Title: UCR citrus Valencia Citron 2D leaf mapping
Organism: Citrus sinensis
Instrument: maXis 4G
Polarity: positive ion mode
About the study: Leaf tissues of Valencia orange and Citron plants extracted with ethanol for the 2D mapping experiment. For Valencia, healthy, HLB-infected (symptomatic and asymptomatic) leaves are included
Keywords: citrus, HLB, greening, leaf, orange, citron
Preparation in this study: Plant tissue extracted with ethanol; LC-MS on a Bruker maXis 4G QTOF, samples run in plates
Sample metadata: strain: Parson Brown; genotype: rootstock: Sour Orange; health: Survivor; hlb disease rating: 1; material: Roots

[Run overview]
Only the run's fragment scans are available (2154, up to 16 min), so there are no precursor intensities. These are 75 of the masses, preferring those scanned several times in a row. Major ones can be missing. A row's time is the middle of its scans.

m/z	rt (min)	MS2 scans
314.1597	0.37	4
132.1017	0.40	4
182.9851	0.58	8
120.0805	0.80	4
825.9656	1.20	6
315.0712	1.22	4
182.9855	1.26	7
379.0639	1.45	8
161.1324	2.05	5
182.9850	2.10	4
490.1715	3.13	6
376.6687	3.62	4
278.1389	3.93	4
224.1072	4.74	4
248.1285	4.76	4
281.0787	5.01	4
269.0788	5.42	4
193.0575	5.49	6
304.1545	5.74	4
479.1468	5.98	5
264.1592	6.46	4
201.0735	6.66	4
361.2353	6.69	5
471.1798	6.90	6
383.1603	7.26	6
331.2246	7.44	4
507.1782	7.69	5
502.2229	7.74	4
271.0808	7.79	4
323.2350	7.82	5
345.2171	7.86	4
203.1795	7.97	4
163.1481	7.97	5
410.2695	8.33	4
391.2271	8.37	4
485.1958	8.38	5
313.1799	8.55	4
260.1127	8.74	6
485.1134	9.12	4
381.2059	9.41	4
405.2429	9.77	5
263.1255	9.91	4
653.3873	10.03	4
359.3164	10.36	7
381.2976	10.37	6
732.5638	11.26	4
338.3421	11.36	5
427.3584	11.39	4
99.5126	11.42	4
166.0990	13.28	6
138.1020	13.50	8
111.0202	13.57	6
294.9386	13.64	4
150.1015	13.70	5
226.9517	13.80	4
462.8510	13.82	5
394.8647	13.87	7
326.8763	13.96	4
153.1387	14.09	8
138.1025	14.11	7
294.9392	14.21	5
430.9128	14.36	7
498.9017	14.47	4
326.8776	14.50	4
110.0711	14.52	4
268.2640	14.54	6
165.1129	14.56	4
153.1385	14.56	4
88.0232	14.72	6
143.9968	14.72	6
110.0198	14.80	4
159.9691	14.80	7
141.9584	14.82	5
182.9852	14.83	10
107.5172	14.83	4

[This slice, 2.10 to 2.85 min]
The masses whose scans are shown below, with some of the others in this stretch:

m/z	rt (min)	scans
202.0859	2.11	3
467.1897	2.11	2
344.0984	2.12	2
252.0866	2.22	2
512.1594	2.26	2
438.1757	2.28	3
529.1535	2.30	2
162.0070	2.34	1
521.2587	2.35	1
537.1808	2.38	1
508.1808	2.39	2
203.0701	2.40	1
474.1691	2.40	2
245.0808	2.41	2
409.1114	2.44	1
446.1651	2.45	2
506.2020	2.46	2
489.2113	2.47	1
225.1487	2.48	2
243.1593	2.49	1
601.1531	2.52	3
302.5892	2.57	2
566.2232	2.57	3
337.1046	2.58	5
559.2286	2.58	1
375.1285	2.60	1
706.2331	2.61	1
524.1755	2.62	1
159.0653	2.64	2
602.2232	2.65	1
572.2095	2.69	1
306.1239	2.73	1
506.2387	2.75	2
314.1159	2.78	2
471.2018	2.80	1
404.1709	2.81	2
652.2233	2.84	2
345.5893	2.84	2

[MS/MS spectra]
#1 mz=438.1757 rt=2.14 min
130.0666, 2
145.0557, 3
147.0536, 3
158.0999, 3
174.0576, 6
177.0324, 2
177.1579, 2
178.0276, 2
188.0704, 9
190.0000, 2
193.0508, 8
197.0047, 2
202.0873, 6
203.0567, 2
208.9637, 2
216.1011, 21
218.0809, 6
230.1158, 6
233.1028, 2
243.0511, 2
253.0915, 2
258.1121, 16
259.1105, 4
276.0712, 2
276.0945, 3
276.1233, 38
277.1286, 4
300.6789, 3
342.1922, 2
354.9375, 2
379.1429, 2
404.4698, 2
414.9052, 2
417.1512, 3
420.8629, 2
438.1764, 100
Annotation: Likely formula C21H27NO9 ([M+H]+, ion C21H28NO9+). Estimated probability 0.91.
Peak assignments:
- m/z 438.1764 C21H28NO9+ (precursor)
- m/z 276.1233 C15H18NO4+
- m/z 276.0712 C10H14NO8+
- m/z 259.1105 C19H15O+
- m/z 258.1121 C15H16NO3+
- m/z 253.0915 C9H17O8+
- m/z 243.0511 C10H11O7+
- m/z 233.1028 C10H17O6+
- m/z 230.1158 C14H16NO2+
- m/z 218.0809 C12H12NO3+
- m/z 216.1011 C13H14NO2+
- m/z 203.0567 C8H11O6+
- m/z 202.0873 C12H12NO2+
- m/z 193.0508 C10H9O4+
- m/z 188.0704 C11H10NO2+
- m/z 130.0666 C9H8N+

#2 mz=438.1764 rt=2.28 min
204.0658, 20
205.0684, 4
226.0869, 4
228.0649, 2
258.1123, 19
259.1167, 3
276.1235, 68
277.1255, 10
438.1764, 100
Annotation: Likely formula C21H27NO9 ([M+H]+, ion C21H28NO9+). Estimated probability 0.96. Class: Quinolines and derivatives.
Peak assignments:
- m/z 438.1764 C21H28NO9+ (precursor)
- m/z 276.1235 C15H18NO4+
- m/z 258.1123 C15H16NO3+
- m/z 226.0869 C14H12NO2+
- m/z 204.0658 C11H10NO3+

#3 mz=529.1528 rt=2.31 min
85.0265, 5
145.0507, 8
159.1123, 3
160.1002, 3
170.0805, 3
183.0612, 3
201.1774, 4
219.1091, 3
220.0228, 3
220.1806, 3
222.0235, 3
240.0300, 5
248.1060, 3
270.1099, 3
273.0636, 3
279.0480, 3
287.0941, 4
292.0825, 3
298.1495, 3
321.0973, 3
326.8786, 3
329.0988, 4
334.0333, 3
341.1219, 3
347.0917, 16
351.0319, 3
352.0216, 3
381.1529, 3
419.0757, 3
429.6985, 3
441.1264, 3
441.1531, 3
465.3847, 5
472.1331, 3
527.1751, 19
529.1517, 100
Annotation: Tentative composition C21H30NaO14+.

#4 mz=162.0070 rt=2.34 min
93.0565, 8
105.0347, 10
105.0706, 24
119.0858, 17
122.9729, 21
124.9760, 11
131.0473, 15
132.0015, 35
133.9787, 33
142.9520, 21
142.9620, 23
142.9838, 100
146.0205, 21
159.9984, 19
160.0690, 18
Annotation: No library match. Formula: undetermined.

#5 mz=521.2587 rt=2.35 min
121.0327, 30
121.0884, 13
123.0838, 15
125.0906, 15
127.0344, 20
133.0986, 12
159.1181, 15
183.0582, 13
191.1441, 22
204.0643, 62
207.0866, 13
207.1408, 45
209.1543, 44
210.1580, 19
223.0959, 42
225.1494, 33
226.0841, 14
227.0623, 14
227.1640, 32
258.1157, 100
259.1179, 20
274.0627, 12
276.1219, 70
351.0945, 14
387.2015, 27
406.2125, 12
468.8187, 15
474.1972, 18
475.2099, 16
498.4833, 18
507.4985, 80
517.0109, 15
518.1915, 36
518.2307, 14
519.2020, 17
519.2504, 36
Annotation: Tentative composition C24H41O12+. A better scan would help confirm this. Some main peaks are unassigned, so the spectrum may be mixed.

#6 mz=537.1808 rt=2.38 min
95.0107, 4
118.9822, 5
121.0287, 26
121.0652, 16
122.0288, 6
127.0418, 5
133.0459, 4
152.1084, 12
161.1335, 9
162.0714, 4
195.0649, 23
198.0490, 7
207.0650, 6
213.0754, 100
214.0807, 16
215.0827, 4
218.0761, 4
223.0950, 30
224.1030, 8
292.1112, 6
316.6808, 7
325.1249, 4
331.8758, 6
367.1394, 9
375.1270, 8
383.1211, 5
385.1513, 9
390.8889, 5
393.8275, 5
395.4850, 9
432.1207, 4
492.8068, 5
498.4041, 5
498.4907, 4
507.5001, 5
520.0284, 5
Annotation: Tentative composition C22H33O15+. Estimated probability 0.71.
Peak assignments:
- m/z 385.1513 C18H25O9+
- m/z 383.1211 C14H23O12+
- m/z 375.1270 C16H23O10+
- m/z 367.1394 C18H23O8+
- m/z 223.0950 C12H15O4+
- m/z 213.0754 C10H13O5+
- m/z 207.0650 C11H11O4+
- m/z 195.0649 C10H11O4+
- m/z 161.1335 C12H17+
- m/z 121.0652 C8H9O+
- m/z 121.0287 C7H5O2+

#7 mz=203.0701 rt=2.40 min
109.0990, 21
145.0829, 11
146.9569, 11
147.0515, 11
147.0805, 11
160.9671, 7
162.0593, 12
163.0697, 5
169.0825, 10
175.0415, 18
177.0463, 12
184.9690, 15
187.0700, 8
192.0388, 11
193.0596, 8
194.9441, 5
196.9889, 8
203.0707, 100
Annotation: Composition C12H11O3+; not identified further. A better scan would help confirm this.

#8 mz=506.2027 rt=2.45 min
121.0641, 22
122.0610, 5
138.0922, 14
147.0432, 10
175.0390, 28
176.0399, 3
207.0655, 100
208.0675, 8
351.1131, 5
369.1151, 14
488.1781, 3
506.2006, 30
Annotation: Likely formula C25H31NO10 ([M+H]+, ion C25H32NO10+). Estimated probability 0.96.
Peak assignments:
- m/z 506.2006 C25H32NO10+ (precursor)
- m/z 369.1151 C17H21O9+
- m/z 207.0655 C11H11O4+
- m/z 175.0390 C10H7O3+
- m/z 147.0432 C9H7O2+
- m/z 138.0922 C8H12NO+
- m/z 122.0610 C7H8NO+
- m/z 121.0641 C8H9O+
Ranked candidates for C25H31NO10 [M+H]+:
- COc1cc(C=CC(=O)OCC2OC(Oc3ccc(CCN)cc3)C(O)C(O)C2O)cc(OC)c1O (in silico), p=0.19
- none of these, p=0.81

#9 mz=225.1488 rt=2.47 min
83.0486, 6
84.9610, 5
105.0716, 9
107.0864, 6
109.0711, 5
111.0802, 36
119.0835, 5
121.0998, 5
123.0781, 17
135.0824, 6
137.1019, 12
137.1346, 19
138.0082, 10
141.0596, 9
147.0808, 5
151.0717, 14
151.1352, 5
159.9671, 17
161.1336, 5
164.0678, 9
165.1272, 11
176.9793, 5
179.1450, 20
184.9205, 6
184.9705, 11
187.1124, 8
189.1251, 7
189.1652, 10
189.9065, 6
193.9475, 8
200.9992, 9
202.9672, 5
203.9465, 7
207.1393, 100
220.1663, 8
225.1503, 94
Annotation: Composition C13H21O3+; not identified further. Estimated probability 0.97.
Peak assignments:
- m/z 225.1503 C13H21O3+ (precursor)
- m/z 207.1393 C13H19O2+ (loss of H2O)
- m/z 165.1272 C11H17O+ (loss of C2H4O2)
- m/z 161.1336 C12H17+ (loss of CH2O2 + H2O)
- m/z 147.0808 C10H11O+
- m/z 121.0998 C9H13+
- m/z 111.0802 C7H11O+
- m/z 107.0864 C8H11+
- m/z 83.0486 C5H7O+
Ranked candidates for C13H20O3 [M+H]+:
- CC12CCC(C(CCC(=O)O)C1=O)C2(C)C, p=0.14
- Cadopherone D, CCC(C)C1=C2C(=O)OCC2C(C)C(C)O1, p=0.08
- Cadopherone A, CCC(C)C1=C2C(=O)OC(C)C(C)C2CO1, p=0.05
- none of these, p=0.73

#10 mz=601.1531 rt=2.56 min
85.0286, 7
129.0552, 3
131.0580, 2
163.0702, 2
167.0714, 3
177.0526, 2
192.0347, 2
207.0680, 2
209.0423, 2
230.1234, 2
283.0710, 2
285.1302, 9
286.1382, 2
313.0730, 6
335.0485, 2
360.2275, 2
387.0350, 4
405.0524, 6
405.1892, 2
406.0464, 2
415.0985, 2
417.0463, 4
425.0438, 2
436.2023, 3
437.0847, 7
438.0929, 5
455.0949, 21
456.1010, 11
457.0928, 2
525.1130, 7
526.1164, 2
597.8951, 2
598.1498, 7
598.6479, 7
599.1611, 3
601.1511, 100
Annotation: [M+Na]+ of C27H30O14: Vitexin-2''-O-rhamnoside, CC1OC(OC2C(c3c(O)cc(O)c4c(=O)cc(-c5ccc(O)cc5)oc34)OC(CO)C(O)C2O)C(O)C(O)C1O, or an isomer much like it. Estimated probability 0.93.
Peak assignments:
- m/z 601.1511 C27H30NaO14+ (precursor)
- m/z 455.0949 C21H20NaO10+
- m/z 437.0847 C21H18NaO9+
- m/z 335.0485 C8H15O14+
- m/z 285.1302 C12H22NaO6+
- m/z 283.0710 C18H12NaO2+
- m/z 209.0423 C8H10NaO5+
- m/z 177.0526 C8H10NaO3+
- m/z 167.0714 C9H11O3+
- m/z 129.0552 C6H9O3+
- m/z 85.0286 C4H5O2+
Ranked candidates for C27H30O14 [M+Na]+:
- Vitexin-2''-O-rhamnoside, CC1OC(OC2C(c3c(O)cc(O)c4c(=O)cc(-c5ccc(O)cc5)oc34)OC(CO)C(O)C2O)C(O)C(O)C1O, p=0.44
- CC1OC(OC2C(c3cc(-c4cc(=O)c5c(O)cc(O)cc5o4)ccc3O)OC(CO)C(O)C2O)C(O)C(O)C1O, p=0.09
- isovitexin 2''-O-rhamnoside, CC1OC(OC2C(c3c(O)cc4oc(-c5ccc(O)cc5)cc(=O)c4c3O)OC(CO)C(O)C2O)C(O)C(O)C1O, p=0.03
- none of these, p=0.44

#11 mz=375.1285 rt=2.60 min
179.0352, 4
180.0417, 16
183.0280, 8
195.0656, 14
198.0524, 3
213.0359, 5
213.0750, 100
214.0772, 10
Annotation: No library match. Formula: undetermined. Losses from the precursor: C6H10O5 to 213.0750, C6H12O6 to 195.0656.

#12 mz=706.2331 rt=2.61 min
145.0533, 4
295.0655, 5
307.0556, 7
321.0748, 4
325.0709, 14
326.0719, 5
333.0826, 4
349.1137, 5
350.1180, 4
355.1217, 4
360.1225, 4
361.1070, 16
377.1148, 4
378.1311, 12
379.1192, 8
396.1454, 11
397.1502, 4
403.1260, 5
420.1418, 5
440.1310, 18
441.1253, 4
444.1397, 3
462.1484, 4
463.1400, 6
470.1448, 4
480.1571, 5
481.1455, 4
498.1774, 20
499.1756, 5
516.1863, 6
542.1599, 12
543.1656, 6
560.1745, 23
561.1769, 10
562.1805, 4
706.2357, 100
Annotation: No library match. Ranked ion formulas (unconfirmed): C33H40NO16+, score 0.30. Losses from the precursor: C6H10O4 to 560.1745.

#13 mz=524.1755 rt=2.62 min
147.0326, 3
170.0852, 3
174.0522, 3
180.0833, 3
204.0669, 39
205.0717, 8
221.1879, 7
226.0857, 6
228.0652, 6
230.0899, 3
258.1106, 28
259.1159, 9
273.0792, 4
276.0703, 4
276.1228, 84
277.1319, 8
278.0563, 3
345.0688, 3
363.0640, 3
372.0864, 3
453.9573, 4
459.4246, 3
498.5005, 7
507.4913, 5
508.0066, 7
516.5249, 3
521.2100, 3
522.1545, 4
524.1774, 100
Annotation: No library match. Ranked ion formulas (unconfirmed): C24H30NO12+, score 0.47.

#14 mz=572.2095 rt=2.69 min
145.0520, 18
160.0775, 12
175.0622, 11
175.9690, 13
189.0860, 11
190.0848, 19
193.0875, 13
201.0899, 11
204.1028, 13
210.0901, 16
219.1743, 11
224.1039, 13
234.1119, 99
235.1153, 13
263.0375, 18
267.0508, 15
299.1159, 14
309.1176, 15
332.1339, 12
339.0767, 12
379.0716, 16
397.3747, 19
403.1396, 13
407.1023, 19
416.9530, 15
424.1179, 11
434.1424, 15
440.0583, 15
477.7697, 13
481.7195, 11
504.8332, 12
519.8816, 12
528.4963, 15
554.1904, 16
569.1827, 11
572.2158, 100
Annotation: Tentative composition C29H34NO11+. A better scan would help confirm this. Estimated probability 0.56.
Peak assignments:
- m/z 572.2158 C29H34NO11+ (precursor)
- m/z 434.1424 C21H24NO9+
- m/z 424.1179 C26H18NO5+
- m/z 403.1396 C21H23O8+
- m/z 332.1339 C14H22NO8+
- m/z 309.1176 C12H21O9+
- m/z 267.0508 C12H11O7+
- m/z 263.0375 C9H11O9+
- m/z 234.1119 C13H16NO3+
- m/z 219.1743 C15H23O+
- m/z 210.0901 C14H12NO+
- m/z 204.1028 C12H14NO2+
- m/z 201.0899 C13H13O2+
- m/z 193.0875 C11H13O3+
- m/z 190.0848 C11H12NO2+

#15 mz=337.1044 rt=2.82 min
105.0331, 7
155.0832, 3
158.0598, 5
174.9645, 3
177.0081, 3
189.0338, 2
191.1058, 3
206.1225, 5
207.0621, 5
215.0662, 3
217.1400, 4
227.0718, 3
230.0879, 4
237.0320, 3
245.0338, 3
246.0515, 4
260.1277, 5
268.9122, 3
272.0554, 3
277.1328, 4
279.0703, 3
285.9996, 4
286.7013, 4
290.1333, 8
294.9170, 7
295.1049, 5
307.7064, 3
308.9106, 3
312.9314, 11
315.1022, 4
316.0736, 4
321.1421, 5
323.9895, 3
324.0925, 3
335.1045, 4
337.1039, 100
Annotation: Tentative composition C18H18NaO5+. A better scan would help confirm this.

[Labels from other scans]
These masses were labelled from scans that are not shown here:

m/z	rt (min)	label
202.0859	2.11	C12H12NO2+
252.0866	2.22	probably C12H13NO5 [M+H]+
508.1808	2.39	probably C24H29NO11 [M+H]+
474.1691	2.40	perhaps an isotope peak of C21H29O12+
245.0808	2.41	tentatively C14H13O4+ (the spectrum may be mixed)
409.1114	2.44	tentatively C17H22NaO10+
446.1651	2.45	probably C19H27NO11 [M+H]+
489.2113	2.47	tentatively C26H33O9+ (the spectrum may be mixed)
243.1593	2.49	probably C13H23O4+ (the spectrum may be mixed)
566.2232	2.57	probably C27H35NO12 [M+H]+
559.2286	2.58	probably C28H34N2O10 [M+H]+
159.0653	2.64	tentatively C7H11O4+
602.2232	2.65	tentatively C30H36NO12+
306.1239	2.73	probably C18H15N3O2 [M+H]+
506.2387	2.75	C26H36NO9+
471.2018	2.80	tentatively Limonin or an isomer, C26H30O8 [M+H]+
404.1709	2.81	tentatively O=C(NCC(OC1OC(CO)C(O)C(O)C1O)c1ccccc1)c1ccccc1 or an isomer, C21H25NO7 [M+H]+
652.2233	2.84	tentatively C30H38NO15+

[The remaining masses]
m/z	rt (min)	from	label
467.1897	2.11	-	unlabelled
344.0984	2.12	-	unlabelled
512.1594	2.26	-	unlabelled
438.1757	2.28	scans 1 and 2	probably C21H27NO9 [M+H]+
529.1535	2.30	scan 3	tentatively C21H30NaO14+
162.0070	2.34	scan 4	unlabelled
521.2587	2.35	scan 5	tentatively C24H41O12+ (the spectrum may be mixed)
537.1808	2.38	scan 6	tentatively C22H33O15+
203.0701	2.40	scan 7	probably C12H11O3+
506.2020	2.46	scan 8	probably C25H31NO10 [M+H]+
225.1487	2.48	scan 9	C13H21O3+
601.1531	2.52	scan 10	Vitexin-2''-O-rhamnoside or an isomer, C27H30O14 [M+Na]+
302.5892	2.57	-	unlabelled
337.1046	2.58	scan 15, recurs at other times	tentatively C18H18NaO5+ (perhaps background, or a peak's tail)
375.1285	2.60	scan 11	unlabelled
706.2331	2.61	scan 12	unlabelled
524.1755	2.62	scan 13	unlabelled
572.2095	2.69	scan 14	tentatively C29H34NO11+
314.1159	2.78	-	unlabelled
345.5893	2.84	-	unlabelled